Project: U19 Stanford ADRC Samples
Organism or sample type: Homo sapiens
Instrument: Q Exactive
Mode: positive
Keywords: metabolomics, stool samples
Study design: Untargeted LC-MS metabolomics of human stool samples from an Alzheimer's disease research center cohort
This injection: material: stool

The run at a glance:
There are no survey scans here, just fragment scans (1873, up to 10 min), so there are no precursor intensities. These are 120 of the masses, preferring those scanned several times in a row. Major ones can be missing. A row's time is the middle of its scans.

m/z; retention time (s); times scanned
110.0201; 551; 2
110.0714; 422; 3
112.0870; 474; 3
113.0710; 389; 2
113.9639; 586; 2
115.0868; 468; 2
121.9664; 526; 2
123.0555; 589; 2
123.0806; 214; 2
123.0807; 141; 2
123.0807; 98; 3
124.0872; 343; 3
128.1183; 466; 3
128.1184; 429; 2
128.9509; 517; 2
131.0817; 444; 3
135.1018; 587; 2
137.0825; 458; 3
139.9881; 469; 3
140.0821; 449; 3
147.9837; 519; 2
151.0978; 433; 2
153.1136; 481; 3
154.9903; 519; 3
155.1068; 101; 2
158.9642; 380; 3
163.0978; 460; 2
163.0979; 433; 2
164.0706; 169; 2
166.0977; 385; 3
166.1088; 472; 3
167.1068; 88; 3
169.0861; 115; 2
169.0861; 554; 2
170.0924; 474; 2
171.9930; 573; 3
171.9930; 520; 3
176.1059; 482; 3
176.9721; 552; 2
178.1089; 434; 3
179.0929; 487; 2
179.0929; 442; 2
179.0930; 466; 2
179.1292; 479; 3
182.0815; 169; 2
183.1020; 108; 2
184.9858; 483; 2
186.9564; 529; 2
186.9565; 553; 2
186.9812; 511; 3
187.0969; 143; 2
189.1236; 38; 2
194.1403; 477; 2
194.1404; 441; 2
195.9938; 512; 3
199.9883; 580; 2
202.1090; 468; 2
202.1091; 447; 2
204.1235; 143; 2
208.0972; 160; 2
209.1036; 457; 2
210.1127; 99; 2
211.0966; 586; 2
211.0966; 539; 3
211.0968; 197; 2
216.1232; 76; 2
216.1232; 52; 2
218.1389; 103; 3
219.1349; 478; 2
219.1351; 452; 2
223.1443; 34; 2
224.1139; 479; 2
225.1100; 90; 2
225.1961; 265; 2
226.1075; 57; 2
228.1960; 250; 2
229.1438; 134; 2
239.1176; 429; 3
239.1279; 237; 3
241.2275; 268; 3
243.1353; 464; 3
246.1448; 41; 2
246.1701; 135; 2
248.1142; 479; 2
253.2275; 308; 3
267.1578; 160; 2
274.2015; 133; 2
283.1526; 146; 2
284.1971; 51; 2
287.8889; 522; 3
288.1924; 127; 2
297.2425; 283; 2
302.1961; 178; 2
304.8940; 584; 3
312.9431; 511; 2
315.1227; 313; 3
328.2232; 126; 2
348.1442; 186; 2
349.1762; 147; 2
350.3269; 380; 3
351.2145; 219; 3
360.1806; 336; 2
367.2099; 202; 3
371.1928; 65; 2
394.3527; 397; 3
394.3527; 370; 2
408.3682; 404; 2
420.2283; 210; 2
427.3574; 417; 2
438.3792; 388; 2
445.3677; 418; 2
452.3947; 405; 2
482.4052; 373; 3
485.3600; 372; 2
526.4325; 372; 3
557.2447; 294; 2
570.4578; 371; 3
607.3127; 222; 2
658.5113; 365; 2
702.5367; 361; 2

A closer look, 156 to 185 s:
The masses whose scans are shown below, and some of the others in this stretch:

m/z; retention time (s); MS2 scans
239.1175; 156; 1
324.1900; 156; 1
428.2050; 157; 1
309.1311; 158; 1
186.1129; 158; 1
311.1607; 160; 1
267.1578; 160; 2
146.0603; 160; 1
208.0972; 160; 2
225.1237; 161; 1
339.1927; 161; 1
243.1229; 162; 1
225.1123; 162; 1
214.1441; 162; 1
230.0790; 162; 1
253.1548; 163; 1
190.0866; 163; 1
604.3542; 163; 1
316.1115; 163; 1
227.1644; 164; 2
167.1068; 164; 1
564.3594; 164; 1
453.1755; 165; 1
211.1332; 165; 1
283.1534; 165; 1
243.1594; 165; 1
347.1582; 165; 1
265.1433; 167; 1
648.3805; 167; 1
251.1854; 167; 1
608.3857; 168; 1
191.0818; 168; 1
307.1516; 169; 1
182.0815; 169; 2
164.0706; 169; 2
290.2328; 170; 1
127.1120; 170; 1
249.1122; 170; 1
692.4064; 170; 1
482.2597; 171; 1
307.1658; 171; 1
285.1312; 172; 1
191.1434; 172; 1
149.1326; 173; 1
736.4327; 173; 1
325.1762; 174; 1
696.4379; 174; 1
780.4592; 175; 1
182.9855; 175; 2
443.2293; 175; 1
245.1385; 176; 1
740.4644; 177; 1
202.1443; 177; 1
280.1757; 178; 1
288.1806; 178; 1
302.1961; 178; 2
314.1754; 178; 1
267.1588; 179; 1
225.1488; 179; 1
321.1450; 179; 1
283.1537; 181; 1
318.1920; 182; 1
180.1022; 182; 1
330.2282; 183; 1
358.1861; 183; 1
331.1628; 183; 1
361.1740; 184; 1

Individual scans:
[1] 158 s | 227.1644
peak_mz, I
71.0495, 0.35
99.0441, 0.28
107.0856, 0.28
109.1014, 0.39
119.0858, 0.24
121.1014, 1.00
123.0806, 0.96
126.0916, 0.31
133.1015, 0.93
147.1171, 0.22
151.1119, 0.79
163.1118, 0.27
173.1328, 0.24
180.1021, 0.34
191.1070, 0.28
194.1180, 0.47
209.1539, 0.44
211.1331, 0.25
C13H23O3+; most likely C13H22O3 as [M+H]+. No structure assigned. Confidence 0.95.
Peaks: 211.1331 = C12H19O3+ (CH4 lost) | 209.1539 = C13H21O2+ (H2O lost) | 173.1328 = C13H17+ (3 H2O lost) | 163.1118 = C11H15O+ | 151.1119 = C10H15O+ (C3H8O2 lost) | 147.1171 = C11H15+ | 133.1015 = C10H13+ | 123.0806 = C8H11O+ | 121.1014 = C9H13+ | 119.0858 = C9H11+ | 109.1014 = C8H13+ | 107.0856 = C8H11+ | 99.0441 = C5H7O2+ | 71.0495 = C4H7O+

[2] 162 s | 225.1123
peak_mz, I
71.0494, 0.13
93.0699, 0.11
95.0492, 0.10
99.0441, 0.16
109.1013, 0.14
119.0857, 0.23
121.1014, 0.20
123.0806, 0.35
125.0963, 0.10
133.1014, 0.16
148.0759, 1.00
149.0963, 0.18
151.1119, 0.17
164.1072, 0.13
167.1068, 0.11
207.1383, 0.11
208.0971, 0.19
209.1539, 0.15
Composition C12H17O4+; not identified further. Confidence 0.95.
Peaks: 167.1068 = C10H15O2+ (C2H2O2 lost) | 151.1119 = C10H15O+ (C2H2O3 lost) | 149.0963 = C10H13O+ (C2H4O3 lost) | 133.1014 = C10H13+ (C2H4O4 lost) | 125.0963 = C8H13O+ | 123.0806 = C8H11O+ | 121.1014 = C9H13+ | 119.0857 = C9H11+ | 109.1013 = C8H13+ | 99.0441 = C5H7O2+ | 95.0492 = C6H7O+ | 93.0699 = C7H9+ | 71.0494 = C4H7O+

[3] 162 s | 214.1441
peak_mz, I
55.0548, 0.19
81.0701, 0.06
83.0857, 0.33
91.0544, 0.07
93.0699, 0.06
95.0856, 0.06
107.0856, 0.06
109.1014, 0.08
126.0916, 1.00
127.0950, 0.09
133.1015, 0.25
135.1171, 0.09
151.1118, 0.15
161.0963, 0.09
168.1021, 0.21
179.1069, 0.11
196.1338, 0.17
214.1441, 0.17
Composition C11H20NO3+; not identified further. Confidence 0.96.
Peaks: 214.1441 = C11H20NO3+ (precursor) | 196.1338 = C11H18NO2+ (H2O lost) | 179.1069 = C11H15O2+ (H2O + NH3 lost) | 168.1021 = C9H14NO2+ (C2H6O lost) | 161.0963 = C11H13O+ (2 H2O + NH3 lost) | 151.1118 = C10H15O+ (CH5NO2 lost) | 135.1171 = C10H15+ (CH5NO3 lost) | 133.1015 = C10H13+ | 126.0916 = C7H12NO+ (C4H8O2 lost) | 109.1014 = C8H13+ | 107.0856 = C8H11+ | 95.0856 = C7H11+ | 93.0699 = C7H9+ | 91.0544 = C7H7+ | 83.0857 = C6H11+ | 81.0701 = C6H9+ | 55.0548 = C4H7+

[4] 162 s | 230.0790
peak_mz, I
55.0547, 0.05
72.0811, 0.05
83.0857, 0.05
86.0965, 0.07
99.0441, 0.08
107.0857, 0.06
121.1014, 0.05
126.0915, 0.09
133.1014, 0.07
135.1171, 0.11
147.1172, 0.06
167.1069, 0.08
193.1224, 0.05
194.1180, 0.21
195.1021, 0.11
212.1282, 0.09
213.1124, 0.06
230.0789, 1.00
Ion formula probably C11H13NNaO3+. Another ion of the same compound would help confirm this. Confidence 0.73.
Peaks: 230.0789 = C11H13NNaO3+ (precursor) | 133.1014 = C10H13+ (CNNaO3 lost) | 126.0915 = C7H12NO+ | 121.1014 = C9H13+ | 107.0857 = C8H11+ | 99.0441 = C5H7O2+ | 83.0857 = C6H11+ | 72.0811 = C4H10N+ | 55.0547 = C4H7+

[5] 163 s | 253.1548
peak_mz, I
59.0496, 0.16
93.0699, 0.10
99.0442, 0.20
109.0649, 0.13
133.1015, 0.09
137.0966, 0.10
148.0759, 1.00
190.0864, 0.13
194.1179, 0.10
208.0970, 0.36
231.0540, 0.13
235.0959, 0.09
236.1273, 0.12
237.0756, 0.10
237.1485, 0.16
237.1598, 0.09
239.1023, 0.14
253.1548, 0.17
C13H21N2O3+; most likely C13H17NO3 as [M+NH4]+. No structure assigned. Confidence 0.76.
Peaks: 253.1548 = C13H21N2O3+ (precursor) | 208.0970 = C11H14NO3+ (C2H7N lost) | 194.1179 = C11H16NO2+ (C2H5NO lost) | 190.0864 = C11H12NO2+ | 148.0759 = C9H10NO+ | 137.0966 = C9H13O+ | 133.1015 = C10H13+ | 109.0649 = C7H9O+ | 99.0442 = C5H7O2+ | 93.0699 = C7H9+ | 59.0496 = C3H7O+

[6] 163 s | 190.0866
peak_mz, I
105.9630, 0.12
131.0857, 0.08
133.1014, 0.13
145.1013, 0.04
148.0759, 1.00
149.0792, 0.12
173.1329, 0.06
Ion formula probably C11H12NO2+. Confidence 0.63.
Peaks: 148.0759 = C9H10NO+ (C2H2O lost) | 131.0857 = C10H11+ (CHNO2 lost)

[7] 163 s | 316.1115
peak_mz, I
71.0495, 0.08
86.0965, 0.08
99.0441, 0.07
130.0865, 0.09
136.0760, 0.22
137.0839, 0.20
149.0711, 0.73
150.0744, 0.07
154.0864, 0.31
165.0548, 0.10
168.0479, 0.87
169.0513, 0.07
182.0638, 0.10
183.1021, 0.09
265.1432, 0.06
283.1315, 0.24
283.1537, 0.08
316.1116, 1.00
Likely Omeprazole 4-desmethylthioether, COc1ccc2nc(SCc3[nH]cc(C)c(=O)c3C)[nH]c2c1 (C16H17N3O2S, [M+H]+). Confidence 0.89. Class: Benzimidazoles.
Structure candidates for C16H17N3O2S [M+H]+, most likely first: 0.89 Omeprazole 4-desmethylthioether, COc1ccc2nc(SCc3[nH]cc(C)c(=O)c3C)[nH]c2c1 | 0.11 none of these
Peaks: 316.1116 = C16H18N3O2S+ (precursor) | 283.1315 = C16H17N3O2+• | 182.0638 = C9H12NOS+ | 168.0479 = C8H10NOS+ (piece *SCc1[nH]cc(C)c(=O)c1C) | 154.0864 = C8H12NO2+ | 149.0711 = C8H9N2O+ (piece *c1nc2ccc(OC)cc2[nH]1) | 137.0839 = C8H11NO+• | 136.0760 = C8H10NO+ (piece *Cc1[nH]cc(C)c(=O)c1C) | 130.0865 = C6H12NO2+ | 99.0441 = C5H7O2+ | 86.0965 = C5H12N+ | 71.0495 = C4H7O+

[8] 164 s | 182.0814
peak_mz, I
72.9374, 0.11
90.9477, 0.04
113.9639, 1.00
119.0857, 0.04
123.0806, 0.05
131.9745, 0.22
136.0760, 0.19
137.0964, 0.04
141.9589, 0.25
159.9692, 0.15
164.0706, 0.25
Ion formula probably C9H12NO3+. Some main peaks are unassigned, so the spectrum may be mixed.

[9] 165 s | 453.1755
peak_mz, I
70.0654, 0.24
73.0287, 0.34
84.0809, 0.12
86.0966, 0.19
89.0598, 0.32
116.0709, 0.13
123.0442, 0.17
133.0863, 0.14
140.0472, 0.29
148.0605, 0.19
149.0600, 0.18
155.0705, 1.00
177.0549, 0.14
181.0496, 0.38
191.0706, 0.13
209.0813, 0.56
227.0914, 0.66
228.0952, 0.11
The ion at 227.0914 would be the monomer if this is a proton-bound dimer. Low-mass fragments fit 155.0705 C8H11O3+, 133.0863 C6H13O3+, 123.0442 C7H7O2+, 116.0709 C5H10NO2+, 89.0598 C4H9O2+, 86.0966 C5H12N+, 84.0809 C5H10N+, 73.0287 C3H5O2+, 70.0654 C4H8N+. Commonly read as 89.0598 (polyethylene glycol unit), 86.0966 (leucine or isoleucine immonium), 70.0654 (proline immonium), though other structures fit. Candidate ion formulas, none certain: C16H30N4O9P+, score 0.19.

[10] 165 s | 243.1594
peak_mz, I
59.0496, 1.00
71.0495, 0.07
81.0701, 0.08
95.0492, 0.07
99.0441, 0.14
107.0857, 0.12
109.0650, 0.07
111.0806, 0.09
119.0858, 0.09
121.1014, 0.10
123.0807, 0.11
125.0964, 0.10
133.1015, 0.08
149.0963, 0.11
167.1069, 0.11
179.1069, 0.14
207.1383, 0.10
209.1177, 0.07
Composition C13H23O4+; not identified further. Confidence 0.96.
Peaks: 209.1177 = C12H17O3+ | 207.1383 = C13H19O2+ (2 H2O lost) | 179.1069 = C11H15O2+ | 167.1069 = C10H15O2+ (C3H8O2 lost) | 149.0963 = C10H13O+ | 133.1015 = C10H13+ | 125.0964 = C8H13O+ | 123.0807 = C8H11O+ | 121.1014 = C9H13+ | 119.0858 = C9H11+ | 111.0806 = C7H11O+ | 109.0650 = C7H9O+ | 107.0857 = C8H11+ | 99.0441 = C5H7O2+ | 95.0492 = C6H7O+ | 81.0701 = C6H9+ | 71.0495 = C4H7O+ | 59.0496 = C3H7O+

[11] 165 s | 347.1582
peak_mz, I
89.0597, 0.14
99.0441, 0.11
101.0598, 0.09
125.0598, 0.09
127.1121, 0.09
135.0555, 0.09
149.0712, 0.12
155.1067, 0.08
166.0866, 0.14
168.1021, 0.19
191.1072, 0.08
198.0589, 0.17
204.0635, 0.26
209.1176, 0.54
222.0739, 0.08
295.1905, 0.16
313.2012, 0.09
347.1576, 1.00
Low-mass fragments fit 155.1067 C9H15O2+, 127.1121 C8H15O+, 125.0598 C7H9O2+, 101.0598 C5H9O2+, 99.0441 C5H7O2+, 89.0597 C4H9O2+. Commonly read as 89.0597 (polyethylene glycol unit), though other structures fit. Candidate ion formulas, none certain: C16H24N2NaO5+, score 0.09.

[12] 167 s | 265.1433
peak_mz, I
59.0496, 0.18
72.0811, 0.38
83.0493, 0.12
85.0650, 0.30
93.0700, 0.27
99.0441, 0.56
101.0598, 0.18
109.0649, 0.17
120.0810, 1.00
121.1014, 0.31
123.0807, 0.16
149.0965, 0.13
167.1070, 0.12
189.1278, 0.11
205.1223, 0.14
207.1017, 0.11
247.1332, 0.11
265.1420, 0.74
Losses from the precursor: H2O to 247.1332, C2H4O2 to 205.1223. Low-mass fragments fit 149.0965 C10H13O+, 123.0807 C8H11O+, 121.1014 C9H13+, 120.0810 C8H10N+, 109.0649 C7H9O+, 101.0598 C5H9O2+, 99.0441 C5H7O2+, 93.0700 C7H9+, 85.0650 C5H9O+, 83.0493 C5H7O+, 72.0811 C4H10N+, 59.0496 C3H7O+. Commonly read as 120.0810 (phenylalanine immonium), though other structures fit.

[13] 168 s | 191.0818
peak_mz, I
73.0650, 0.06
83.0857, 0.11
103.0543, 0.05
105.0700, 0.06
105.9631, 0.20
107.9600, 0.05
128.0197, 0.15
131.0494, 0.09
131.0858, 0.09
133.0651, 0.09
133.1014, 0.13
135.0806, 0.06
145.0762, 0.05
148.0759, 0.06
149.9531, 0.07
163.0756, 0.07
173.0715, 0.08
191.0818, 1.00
Ion formula probably C10H11N2O2+. Possibly formed in the source.

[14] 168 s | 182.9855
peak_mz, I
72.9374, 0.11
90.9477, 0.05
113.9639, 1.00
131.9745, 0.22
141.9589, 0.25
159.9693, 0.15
Reads as inorganic or metal-containing ion. Confidence 0.80.

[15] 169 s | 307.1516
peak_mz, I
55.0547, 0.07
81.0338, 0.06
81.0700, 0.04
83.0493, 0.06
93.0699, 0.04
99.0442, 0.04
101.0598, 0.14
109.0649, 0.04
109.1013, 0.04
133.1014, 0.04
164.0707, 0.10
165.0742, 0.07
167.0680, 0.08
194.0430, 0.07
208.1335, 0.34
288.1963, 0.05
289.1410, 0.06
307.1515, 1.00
C15H24NaO5+; most likely C15H24O5 as [M+Na]+. No structure assigned. Confidence 0.71.
Peaks: 307.1515 = C15H24NaO5+ (precursor) | 289.1410 = C15H22NaO4+ (H2O lost) | 167.0680 = C7H12NaO3+ | 133.1014 = C10H13+ | 109.1013 = C8H13+ | 109.0649 = C7H9O+ | 101.0598 = C5H9O2+ | 99.0442 = C5H7O2+ | 93.0699 = C7H9+ | 83.0493 = C5H7O+ | 81.0700 = C6H9+ | 81.0338 = C5H5O+ | 55.0547 = C4H7+

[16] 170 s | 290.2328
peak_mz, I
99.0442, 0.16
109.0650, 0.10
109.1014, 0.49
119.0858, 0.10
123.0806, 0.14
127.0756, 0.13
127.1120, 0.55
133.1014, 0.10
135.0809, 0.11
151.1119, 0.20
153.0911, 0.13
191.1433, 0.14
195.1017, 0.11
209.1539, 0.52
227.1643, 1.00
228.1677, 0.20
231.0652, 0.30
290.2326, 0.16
C15H32NO4+; most likely C15H28O4 as [M+NH4]+. No structure assigned. Confidence 0.84.
Peaks: 290.2326 = C15H32NO4+ (precursor) | 227.1643 = C13H23O3+ | 209.1539 = C13H21O2+ | 191.1433 = C13H19O+ | 153.0911 = C9H13O2+ | 151.1119 = C10H15O+ | 135.0809 = C9H11O+ | 133.1014 = C10H13+ | 127.1120 = C8H15O+ | 127.0756 = C7H11O2+ | 123.0806 = C8H11O+ | 119.0858 = C9H11+ | 109.1014 = C8H13+ | 109.0650 = C7H9O+ | 99.0442 = C5H7O2+

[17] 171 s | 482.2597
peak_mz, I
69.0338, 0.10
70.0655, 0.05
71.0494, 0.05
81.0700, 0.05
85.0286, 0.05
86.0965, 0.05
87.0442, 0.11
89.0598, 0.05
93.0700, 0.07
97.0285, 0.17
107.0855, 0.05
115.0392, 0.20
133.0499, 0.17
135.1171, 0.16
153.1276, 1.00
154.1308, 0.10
C21H40NO11+; most likely C21H36O11 as [M+NH4]+. No structure assigned. Confidence 0.97.
Structure candidates for C21H36O11 [M+NH4]+, most likely first: 0.13 C=CC1(C)CCC(C(C)(C)OC2OC(COC3OCC(O)(CO)C3O)C(O)C(O)C2O)O1 | 0.04 CC1(C)C2CCC(O)(COC3OC(COC4OCC(O)(CO)C4O)C(O)C(O)C3O)C1C2 | 0.04 CC1(C)OC2(C)CCC1CC2OC1OC(COC2OCC(O)(CO)C2O)C(O)C(O)C1O | 0.04 Linalool oxide D 3-[apiosyl-(1->6)-glucoside], C=CC1(C)CCC(OC2OC(COC3OCC(O)(CO)C3O)C(O)C(O)C2O)C(C)(C)O1 | 0.75 none of these
Peaks: 153.1276 = C10H17O+ | 135.1171 = C10H15+ | 133.0499 = C5H9O4+ | 115.0392 = C5H7O3+ | 107.0855 = C8H11+ | 97.0285 = C5H5O2+ | 93.0700 = C7H9+ | 89.0598 = C4H9O2+ | 87.0442 = C4H7O2+ | 85.0286 = C4H5O2+ | 81.0700 = C6H9+ | 71.0494 = C4H7O+ | 69.0338 = C4H5O+

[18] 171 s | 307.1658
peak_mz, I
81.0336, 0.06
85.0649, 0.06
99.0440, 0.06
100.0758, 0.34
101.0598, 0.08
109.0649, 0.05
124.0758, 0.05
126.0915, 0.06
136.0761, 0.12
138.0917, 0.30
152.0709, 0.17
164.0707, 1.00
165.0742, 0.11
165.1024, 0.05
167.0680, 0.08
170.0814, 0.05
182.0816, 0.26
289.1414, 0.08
Composition C16H23N2O4+; not identified further. This scan alone may not settle the call. Confidence 0.96.
Peaks: 182.0816 = C9H12NO3+ | 170.0814 = C8H12NO3+ | 165.1024 = C9H13N2O+ | 164.0707 = C9H10NO2+ | 152.0709 = C8H10NO2+ | 138.0917 = C8H12NO+ | 136.0761 = C8H10NO+ | 126.0915 = C7H12NO+ | 124.0758 = C7H10NO+ | 109.0649 = C7H9O+ | 101.0598 = C5H9O2+ | 100.0758 = C5H10NO+ | 99.0440 = C5H7O2+ | 85.0649 = C5H9O+ | 81.0336 = C5H5O+

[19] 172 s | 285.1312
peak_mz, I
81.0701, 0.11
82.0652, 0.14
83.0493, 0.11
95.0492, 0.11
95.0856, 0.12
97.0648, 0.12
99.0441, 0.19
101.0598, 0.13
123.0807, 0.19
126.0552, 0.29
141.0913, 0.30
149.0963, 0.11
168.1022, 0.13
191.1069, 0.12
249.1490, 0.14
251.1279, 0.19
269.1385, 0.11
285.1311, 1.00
Low-mass fragments fit 149.0963 C10H13O+, 141.0913 C8H13O2+, 126.0552 C6H8NO2+, 123.0807 C8H11O+, 101.0598 C5H9O2+, 99.0441 C5H7O2+, 97.0648 C6H9O+, 95.0856 C7H11+, 95.0492 C6H7O+, 83.0493 C5H7O+, 82.0652 C5H8N+, 81.0701 C6H9+.

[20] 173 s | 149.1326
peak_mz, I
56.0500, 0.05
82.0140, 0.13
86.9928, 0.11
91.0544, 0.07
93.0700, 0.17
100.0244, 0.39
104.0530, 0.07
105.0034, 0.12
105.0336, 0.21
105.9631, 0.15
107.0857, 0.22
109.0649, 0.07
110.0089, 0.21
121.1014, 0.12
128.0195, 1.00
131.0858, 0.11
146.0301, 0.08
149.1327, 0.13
Ion formula probably C11H17+. Possibly formed in the source. Some main peaks are unassigned, so the spectrum may be mixed.

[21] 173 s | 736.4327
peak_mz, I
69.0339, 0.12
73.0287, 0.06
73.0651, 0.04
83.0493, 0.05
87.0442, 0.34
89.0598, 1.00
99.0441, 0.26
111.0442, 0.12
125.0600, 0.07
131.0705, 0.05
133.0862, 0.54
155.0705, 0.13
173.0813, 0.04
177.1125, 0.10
C32H66NO17+; most likely C32H62O17 as [M+NH4]+. No structure assigned. Confidence 0.88.
Structure candidates for C32H62O17 [M+NH4]+, most likely first: 0.12 OCCOCCOCCOCCOCCOCCOCCOC1COC2C(OCCOCCOCCOCCOCCOCCO)COC12 (in silico) | 0.88 none of these
Peaks: 177.1125 = C8H17O4+ | 173.0813 = C8H13O4+ | 155.0705 = C8H11O3+ | 133.0862 = C6H13O3+ | 131.0705 = C6H11O3+ | 125.0600 = C7H9O2+ | 111.0442 = C6H7O2+ | 99.0441 = C5H7O2+ | 89.0598 = C4H9O2+ | 87.0442 = C4H7O2+ | 83.0493 = C5H7O+ | 73.0651 = C4H9O+ | 73.0287 = C3H5O2+ | 69.0339 = C4H5O+

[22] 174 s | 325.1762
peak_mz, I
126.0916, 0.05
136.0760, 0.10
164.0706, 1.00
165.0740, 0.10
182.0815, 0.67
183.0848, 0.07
Ion formula probably C16H25N2O5+. Another ion of the same compound would help confirm this. Confidence 0.78.
Peaks: 182.0815 = C9H12NO3+ | 164.0706 = C9H10NO2+ | 136.0760 = C8H10NO+ | 126.0916 = C7H12NO+

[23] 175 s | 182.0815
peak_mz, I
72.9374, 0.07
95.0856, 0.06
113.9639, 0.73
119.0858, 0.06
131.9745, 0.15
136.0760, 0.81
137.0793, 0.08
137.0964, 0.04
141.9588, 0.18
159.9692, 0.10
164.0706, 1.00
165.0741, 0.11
C9H12NO3+; most likely C9H11NO3 as [M+H]+. No structure assigned. Confidence 0.90.
Peaks: 164.0706 = C9H10NO2+ (H2O lost) | 136.0760 = C8H10NO+ (CH2O2 lost) | 95.0856 = C7H11+ (C2HNO3 lost)

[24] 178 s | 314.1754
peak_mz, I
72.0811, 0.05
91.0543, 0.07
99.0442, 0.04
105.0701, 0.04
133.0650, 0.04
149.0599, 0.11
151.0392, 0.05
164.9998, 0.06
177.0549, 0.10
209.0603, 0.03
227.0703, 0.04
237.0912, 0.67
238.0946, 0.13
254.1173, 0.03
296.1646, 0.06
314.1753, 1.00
Composition C19H24NO3+; not identified further. Confidence 1.00.
Peaks: 314.1753 = C19H24NO3+ (precursor) | 296.1646 = C19H22NO2+ (H2O lost) | 254.1173 = C16H16NO2+ (C3H8O lost) | 237.0912 = C16H13O2+ | 227.0703 = C14H11O3+ (C5H13N lost) | 177.0549 = C10H9O3+ | 151.0392 = C8H7O3+ | 149.0599 = C9H9O2+ | 133.0650 = C9H9O+ | 105.0701 = C8H9+ | 99.0442 = C5H7O2+ | 91.0543 = C7H7+ | 72.0811 = C4H10N+

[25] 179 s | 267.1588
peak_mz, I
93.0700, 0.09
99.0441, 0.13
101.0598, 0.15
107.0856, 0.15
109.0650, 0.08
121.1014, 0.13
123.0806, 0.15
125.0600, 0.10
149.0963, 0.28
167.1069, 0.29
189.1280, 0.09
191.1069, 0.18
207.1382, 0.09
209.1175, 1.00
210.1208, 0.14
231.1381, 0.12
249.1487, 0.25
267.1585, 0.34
Composition C15H23O4+; not identified further. Confidence 1.00.
Peaks: 267.1585 = C15H23O4+ (precursor) | 249.1487 = C15H21O3+ (H2O lost) | 231.1381 = C15H19O2+ (2 H2O lost) | 209.1175 = C12H17O3+ (C3H6O lost) | 207.1382 = C13H19O2+ (C2H4O2 lost) | 191.1069 = C12H15O2+ (C3H8O2 lost) | 189.1280 = C13H17O+ (C2H6O3 lost) | 167.1069 = C10H15O2+ | 149.0963 = C10H13O+ | 125.0600 = C7H9O2+ | 123.0806 = C8H11O+ | 121.1014 = C9H13+ | 109.0650 = C7H9O+ | 107.0856 = C8H11+ | 101.0598 = C5H9O2+ | 99.0441 = C5H7O2+ | 93.0700 = C7H9+

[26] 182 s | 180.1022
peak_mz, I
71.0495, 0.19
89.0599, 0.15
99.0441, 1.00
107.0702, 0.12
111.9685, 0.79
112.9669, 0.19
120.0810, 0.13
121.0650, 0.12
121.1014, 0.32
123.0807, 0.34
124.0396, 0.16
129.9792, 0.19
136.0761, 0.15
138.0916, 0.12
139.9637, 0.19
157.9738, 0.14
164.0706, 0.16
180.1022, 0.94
Composition C10H14NO2+; not identified further. Confidence 0.98.
Peaks: 180.1022 = C10H14NO2+ (precursor) | 164.0706 = C9H10NO2+ (CH4 lost) | 138.0916 = C8H12NO+ (C2H2O lost) | 136.0761 = C8H10NO+ (C2H4O lost) | 124.0396 = C6H6NO2+ (C4H8 lost) | 123.0807 = C8H11O+ (C2H3NO lost) | 121.1014 = C9H13+ (CHNO2 lost) | 121.0650 = C8H9O+ (C2H5NO lost) | 120.0810 = C8H10N+ (C2H4O2 lost) | 99.0441 = C5H7O2+ (C5H7N lost) | 71.0495 = C4H7O+

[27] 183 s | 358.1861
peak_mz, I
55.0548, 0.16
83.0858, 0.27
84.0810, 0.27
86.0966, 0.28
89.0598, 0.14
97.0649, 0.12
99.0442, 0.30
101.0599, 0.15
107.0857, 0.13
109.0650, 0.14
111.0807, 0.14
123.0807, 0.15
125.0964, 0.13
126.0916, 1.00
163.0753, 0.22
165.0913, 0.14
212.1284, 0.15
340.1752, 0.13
Ion formula probably C17H28NO7+. Confidence 0.79.
Peaks: 340.1752 = C17H26NO6+ (H2O lost) | 212.1284 = C11H18NO3+ | 165.0913 = C10H13O2+ | 163.0753 = C10H11O2+ | 126.0916 = C7H12NO+ | 125.0964 = C8H13O+ | 123.0807 = C8H11O+ | 111.0807 = C7H11O+ | 109.0650 = C7H9O+ | 107.0857 = C8H11+ | 101.0599 = C5H9O2+ | 99.0442 = C5H7O2+ | 97.0649 = C6H9O+ | 89.0598 = C4H9O2+ | 86.0966 = C5H12N+ | 84.0810 = C5H10N+ | 83.0858 = C6H11+ | 55.0548 = C4H7+

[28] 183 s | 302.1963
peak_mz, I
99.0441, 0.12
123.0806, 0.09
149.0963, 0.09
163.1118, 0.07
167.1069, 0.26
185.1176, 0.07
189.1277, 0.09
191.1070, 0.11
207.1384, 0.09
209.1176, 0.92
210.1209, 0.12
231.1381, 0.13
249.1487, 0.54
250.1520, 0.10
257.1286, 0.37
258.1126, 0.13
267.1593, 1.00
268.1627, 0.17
C15H28NO5+; most likely C15H24O5 as [M+NH4]+. No structure assigned. Confidence 0.98.
Peaks: 267.1593 = C15H23O4+ (H2O + NH3 lost) | 249.1487 = C15H21O3+ (2 H2O + NH3 lost) | 231.1381 = C15H19O2+ | 209.1176 = C12H17O3+ | 207.1384 = C13H19O2+ | 191.1070 = C12H15O2+ | 189.1277 = C13H17O+ | 185.1176 = C10H17O3+ | 167.1069 = C10H15O2+ | 163.1118 = C11H15O+ | 149.0963 = C10H13O+ | 123.0806 = C8H11O+ | 99.0441 = C5H7O2+

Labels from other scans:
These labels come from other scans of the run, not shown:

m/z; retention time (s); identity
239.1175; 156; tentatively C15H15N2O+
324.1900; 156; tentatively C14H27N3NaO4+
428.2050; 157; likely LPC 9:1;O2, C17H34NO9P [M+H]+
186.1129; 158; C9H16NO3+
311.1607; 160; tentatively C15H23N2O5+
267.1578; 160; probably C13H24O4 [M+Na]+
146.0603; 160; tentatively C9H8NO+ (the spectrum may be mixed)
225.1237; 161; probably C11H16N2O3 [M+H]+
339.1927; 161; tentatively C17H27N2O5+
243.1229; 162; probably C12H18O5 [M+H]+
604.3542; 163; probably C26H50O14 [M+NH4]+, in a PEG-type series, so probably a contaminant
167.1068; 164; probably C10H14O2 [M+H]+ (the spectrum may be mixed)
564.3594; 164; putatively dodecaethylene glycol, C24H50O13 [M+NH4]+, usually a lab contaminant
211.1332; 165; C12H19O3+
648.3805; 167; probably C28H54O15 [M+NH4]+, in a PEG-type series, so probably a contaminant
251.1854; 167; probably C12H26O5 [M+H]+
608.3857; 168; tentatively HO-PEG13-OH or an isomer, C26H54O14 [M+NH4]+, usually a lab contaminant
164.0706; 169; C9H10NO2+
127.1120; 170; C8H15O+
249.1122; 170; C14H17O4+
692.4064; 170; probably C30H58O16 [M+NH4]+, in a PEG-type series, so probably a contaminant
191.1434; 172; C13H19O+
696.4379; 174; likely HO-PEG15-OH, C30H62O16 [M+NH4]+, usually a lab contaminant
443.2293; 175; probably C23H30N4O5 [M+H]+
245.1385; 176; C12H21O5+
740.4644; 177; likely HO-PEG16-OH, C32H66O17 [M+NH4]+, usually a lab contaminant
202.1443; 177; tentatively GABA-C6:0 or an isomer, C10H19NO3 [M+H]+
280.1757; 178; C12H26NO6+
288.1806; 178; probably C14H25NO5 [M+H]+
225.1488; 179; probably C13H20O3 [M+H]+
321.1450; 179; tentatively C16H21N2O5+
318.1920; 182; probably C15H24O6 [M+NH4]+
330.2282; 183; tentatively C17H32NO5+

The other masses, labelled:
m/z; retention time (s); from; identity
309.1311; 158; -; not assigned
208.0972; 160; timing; probably [M+H-NH3]+ of the molecule that gives 225.1237 (C11H16N2O3)
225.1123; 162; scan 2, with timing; probably [M+H-H2O]+ of the molecule that gives 243.1229 (C12H18O5)
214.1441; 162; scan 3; C11H20NO3+
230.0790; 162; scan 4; tentatively C11H13NNaO3+
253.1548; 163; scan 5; probably C13H17NO3 [M+NH4]+
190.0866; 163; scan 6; tentatively C11H12NO2+
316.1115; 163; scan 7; likely Omeprazole 4-desmethylthioether, C16H17N3O2S [M+H]+
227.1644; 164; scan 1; probably C13H22O3 [M+H]+
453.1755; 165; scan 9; not assigned
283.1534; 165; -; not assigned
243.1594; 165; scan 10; C13H23O4+
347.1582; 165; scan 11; not assigned
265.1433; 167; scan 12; not assigned
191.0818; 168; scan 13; tentatively C10H11N2O2+
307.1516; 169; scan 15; probably C15H24O5 [M+Na]+
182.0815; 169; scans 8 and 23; probably C9H11NO3 [M+H]+
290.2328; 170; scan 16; probably C15H28O4 [M+NH4]+
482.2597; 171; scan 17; probably C21H36O11 [M+NH4]+
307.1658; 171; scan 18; probably C16H23N2O4+
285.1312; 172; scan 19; not assigned
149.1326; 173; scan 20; tentatively C11H17+ (the spectrum may be mixed)
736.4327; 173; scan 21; probably C32H62O17 [M+NH4]+, in a PEG-type series, so probably a contaminant
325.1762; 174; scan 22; tentatively C16H25N2O5+
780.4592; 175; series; probably an ethoxylated polymer, one of a series 44.026 Da apart in neutral mass
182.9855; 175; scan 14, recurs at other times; probably an inorganic or metal-containing ion (perhaps background, or a peak's tail)
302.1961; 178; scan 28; probably C15H24O5 [M+NH4]+
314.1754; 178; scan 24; C19H24NO3+
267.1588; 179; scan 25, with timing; probably [M+H-H2O]+ of the molecule that gives 302.1961 (C15H24O5)
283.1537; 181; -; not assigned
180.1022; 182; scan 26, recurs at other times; C10H14NO2+ (perhaps background, or a peak's tail)
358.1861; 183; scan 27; tentatively C17H28NO7+
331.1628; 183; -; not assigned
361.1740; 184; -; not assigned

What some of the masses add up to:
- At 161 s, 2 masses probably come from one molecule, C11H16N2O3: 225.1237 [M+H]+ and 208.0972 [M+H-NH3]+.
- At 162 s, 2 masses probably come from one molecule, C12H18O5: 243.1229 [M+H]+ and 225.1123 [M+H-H2O]+.
- At 178 s, 2 masses probably come from one molecule, C15H24O5: 302.1961 [M+NH4]+ and 267.1588 [M+H-H2O]+.